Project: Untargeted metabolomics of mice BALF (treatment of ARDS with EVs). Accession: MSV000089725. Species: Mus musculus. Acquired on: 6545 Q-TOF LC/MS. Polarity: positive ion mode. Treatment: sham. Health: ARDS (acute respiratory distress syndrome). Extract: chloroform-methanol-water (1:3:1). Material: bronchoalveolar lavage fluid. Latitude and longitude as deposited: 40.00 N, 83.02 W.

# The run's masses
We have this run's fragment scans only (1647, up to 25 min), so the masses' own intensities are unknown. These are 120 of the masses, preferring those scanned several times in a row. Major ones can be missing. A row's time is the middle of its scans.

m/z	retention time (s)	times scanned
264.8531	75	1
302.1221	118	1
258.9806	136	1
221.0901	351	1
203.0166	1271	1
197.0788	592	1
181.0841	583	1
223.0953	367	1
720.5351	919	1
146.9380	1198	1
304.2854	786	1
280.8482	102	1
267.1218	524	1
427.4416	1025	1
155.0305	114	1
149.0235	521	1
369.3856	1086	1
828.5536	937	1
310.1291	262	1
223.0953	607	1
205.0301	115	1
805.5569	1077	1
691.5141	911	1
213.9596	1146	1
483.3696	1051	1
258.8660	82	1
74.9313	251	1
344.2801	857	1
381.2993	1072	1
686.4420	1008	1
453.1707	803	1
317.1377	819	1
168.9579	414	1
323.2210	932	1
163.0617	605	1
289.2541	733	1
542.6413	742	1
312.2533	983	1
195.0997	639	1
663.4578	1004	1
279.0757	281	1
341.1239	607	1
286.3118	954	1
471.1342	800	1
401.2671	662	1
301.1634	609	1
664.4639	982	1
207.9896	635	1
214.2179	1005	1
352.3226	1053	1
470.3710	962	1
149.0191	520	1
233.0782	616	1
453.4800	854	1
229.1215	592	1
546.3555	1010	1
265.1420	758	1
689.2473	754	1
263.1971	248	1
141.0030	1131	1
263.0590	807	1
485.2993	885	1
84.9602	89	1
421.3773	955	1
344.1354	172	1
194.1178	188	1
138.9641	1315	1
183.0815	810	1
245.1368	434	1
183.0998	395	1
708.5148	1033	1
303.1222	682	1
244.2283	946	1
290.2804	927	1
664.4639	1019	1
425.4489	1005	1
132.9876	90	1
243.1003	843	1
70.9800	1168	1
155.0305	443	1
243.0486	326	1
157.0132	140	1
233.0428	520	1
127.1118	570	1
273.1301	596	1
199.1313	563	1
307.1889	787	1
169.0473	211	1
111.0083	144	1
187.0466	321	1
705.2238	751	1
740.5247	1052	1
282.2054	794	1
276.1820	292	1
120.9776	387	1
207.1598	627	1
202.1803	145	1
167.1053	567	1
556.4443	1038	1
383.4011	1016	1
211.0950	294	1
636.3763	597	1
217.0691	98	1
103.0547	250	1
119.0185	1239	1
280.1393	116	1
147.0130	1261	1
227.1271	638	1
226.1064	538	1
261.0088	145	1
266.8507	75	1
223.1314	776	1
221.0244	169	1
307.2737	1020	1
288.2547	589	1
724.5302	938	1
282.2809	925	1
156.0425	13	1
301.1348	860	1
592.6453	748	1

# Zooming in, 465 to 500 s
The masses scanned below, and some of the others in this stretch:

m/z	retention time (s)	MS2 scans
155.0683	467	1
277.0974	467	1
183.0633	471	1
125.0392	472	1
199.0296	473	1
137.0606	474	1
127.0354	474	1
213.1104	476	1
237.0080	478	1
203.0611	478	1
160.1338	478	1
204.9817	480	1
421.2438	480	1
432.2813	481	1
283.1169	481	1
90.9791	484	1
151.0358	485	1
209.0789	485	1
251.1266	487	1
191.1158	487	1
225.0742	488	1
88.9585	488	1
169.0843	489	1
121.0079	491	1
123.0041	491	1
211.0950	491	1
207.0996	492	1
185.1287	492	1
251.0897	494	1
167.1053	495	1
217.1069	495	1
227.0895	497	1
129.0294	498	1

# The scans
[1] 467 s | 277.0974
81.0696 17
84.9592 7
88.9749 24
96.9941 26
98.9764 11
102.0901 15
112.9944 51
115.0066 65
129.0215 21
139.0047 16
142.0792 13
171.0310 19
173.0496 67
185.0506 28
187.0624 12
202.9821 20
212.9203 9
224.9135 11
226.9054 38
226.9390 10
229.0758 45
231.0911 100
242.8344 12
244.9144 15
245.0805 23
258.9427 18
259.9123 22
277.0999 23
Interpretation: Likely calcium adduct ion: CaC10H21O6+. A better scan would help confirm this.

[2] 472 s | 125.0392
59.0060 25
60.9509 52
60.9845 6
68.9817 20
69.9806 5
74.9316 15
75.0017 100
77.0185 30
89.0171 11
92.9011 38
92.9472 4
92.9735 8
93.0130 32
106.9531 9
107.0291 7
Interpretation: Likely aluminium adduct ion: AlC2H10O4+.

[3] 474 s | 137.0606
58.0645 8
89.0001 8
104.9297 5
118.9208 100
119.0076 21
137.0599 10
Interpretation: Tentative composition C8H9O2+. Much of the strong signal is not assigned to this ion.

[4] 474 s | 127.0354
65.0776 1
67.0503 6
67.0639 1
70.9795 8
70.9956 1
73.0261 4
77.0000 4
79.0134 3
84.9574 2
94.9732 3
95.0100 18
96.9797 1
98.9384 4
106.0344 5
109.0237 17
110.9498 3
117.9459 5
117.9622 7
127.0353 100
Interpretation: Likely magnesium adduct ion: MgC3H7N2O2+. A better scan would help confirm this.

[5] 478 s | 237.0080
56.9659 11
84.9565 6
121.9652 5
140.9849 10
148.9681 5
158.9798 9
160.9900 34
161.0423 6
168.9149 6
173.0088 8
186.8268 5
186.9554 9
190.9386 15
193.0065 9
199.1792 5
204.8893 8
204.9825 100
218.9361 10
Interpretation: Reads as inorganic or metal-containing ion.

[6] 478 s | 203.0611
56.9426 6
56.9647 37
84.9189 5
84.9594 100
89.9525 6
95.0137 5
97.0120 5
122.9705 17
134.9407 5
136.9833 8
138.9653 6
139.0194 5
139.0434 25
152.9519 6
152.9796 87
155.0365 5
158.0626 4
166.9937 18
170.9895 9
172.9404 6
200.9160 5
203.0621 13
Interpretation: Losses from the precursor: CH2O2 + H2O to 139.0434.

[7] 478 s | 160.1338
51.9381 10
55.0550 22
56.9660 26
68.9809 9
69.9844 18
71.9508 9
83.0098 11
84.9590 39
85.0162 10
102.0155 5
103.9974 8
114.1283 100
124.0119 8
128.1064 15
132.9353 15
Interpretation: Ion formula C8H18NO2+; adduct and structure open. Likely class: Carboxylic acids and derivatives.
Fragment ions: m/z 55.0550 C4H7+; m/z 114.1283 C7H16N+ (CH2O2 lost); m/z 128.1064 C7H14NO+ (CH4O lost)

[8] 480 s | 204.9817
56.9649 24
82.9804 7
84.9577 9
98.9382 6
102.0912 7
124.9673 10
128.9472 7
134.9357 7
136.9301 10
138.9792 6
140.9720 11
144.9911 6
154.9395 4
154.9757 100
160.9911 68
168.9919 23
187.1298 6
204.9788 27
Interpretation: Reads as inorganic or metal-containing ion.

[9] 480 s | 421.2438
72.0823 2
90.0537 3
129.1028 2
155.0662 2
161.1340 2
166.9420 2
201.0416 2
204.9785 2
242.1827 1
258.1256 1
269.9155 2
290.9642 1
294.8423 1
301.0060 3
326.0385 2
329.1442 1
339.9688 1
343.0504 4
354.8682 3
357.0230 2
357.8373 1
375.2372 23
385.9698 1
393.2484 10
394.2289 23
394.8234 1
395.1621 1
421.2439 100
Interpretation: Losses from the precursor: CO to 393.2484, CH2O2 to 375.2372.

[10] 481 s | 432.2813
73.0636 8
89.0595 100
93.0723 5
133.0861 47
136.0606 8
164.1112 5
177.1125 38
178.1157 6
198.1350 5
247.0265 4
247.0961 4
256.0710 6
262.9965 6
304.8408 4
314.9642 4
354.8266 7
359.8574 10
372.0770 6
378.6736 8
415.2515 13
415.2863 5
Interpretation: Ranked ion formulas (unconfirmed): C22H42NO5S+ 0.14.

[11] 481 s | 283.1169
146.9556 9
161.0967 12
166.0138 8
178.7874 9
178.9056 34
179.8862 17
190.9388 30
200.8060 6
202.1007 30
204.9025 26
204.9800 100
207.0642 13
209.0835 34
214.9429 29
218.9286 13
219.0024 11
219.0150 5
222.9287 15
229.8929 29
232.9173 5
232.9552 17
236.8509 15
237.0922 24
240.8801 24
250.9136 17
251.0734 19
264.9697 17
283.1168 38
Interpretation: Tentative composition C12H20NaO6+. A better scan would help confirm this. Much of the strong signal is not assigned to this ion.

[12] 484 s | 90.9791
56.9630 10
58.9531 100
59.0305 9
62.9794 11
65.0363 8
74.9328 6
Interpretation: Reads as salt cluster ion.

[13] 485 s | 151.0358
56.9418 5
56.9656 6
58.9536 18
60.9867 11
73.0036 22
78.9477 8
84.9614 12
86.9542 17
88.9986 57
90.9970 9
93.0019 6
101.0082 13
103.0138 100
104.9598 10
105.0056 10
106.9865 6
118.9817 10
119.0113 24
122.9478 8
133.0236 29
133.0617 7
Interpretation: Ranked ion formulas (unconfirmed): C3H7N2O5+ 0.42.

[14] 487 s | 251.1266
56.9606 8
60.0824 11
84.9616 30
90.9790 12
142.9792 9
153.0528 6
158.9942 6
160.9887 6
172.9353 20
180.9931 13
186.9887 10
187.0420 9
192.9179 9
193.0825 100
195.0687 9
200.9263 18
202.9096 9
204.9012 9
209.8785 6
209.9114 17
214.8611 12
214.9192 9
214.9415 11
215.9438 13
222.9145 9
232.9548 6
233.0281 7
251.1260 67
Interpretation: Tentative composition C12H20NaO4+. A better scan would help confirm this.

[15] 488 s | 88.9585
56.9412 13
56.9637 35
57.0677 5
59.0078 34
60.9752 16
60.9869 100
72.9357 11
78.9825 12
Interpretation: Reads as inorganic or metal-containing ion.

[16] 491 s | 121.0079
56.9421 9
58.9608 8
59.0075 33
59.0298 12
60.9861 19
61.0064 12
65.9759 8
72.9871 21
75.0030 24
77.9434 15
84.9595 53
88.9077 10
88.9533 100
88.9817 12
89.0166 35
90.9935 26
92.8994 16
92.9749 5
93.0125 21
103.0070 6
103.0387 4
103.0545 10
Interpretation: Reads as inorganic or metal-containing ion. A better scan would help confirm this.

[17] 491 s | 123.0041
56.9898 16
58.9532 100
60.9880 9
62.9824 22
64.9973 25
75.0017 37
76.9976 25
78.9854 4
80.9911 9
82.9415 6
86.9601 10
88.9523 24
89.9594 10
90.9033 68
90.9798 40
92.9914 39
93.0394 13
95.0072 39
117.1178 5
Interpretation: Reads as inorganic or metal-containing ion. A better scan would help confirm this.

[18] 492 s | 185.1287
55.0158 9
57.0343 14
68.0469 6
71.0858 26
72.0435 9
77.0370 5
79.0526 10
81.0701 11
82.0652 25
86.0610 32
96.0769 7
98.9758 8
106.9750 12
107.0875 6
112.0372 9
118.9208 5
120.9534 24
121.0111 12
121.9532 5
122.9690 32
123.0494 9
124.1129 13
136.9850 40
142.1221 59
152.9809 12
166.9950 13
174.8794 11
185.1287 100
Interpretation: Likely formula C9H16N2O2 ([M+H]+, ion C9H17N2O2+).

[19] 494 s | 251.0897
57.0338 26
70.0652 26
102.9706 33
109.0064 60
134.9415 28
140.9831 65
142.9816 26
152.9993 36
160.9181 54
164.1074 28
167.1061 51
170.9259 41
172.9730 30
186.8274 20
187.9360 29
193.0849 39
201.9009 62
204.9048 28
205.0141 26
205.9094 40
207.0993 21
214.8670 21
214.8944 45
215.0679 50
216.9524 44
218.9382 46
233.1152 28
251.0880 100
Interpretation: Losses from the precursor: 2 H2O to 215.0679, CO2 to 207.0993.

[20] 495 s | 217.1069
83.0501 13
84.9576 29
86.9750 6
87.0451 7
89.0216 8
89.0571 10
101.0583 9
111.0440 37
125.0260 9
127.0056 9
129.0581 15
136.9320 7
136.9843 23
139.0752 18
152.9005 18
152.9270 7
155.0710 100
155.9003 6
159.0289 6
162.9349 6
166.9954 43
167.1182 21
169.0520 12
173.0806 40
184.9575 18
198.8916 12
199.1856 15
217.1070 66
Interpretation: Tentative composition C9H14N4NaO+.

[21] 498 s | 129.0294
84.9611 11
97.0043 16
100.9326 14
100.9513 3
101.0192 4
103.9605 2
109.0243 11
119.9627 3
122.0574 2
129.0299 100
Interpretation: Reads as inorganic or metal-containing ion. A better scan would help confirm this.

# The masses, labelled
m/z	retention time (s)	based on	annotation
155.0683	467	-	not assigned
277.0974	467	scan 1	probably a calcium adduct ion
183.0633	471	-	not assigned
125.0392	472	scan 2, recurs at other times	probably an aluminium adduct ion (perhaps background, or a peak's tail)
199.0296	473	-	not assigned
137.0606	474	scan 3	tentatively C8H9O2+ (the spectrum may be mixed)
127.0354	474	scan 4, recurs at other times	probably a magnesium adduct ion (perhaps background, or a peak's tail)
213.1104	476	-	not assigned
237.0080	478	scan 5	probably an inorganic or metal-containing ion
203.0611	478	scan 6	not assigned
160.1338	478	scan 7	C8H18NO2+
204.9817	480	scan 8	probably an inorganic or metal-containing ion
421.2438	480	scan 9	not assigned
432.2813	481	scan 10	not assigned
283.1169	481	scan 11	tentatively C12H20NaO6+ (the spectrum may be mixed)
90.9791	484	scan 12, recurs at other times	probably a salt cluster ion (perhaps background, or a peak's tail)
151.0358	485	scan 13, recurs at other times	not assigned (perhaps background, or a peak's tail)
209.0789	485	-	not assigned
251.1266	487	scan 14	tentatively C12H20NaO4+
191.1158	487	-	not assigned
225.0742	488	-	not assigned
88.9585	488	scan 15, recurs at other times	probably an inorganic or metal-containing ion (perhaps background, or a peak's tail)
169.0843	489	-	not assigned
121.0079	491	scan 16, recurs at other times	probably an inorganic or metal-containing ion (perhaps background, or a peak's tail)
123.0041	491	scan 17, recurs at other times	probably an inorganic or metal-containing ion (perhaps background, or a peak's tail)
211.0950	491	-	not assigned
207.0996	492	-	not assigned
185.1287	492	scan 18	probably C9H16N2O2 [M+H]+
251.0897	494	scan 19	not assigned
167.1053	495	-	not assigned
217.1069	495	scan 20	tentatively C9H14N4NaO+
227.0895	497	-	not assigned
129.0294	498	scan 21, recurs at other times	probably an inorganic or metal-containing ion (perhaps background, or a peak's tail)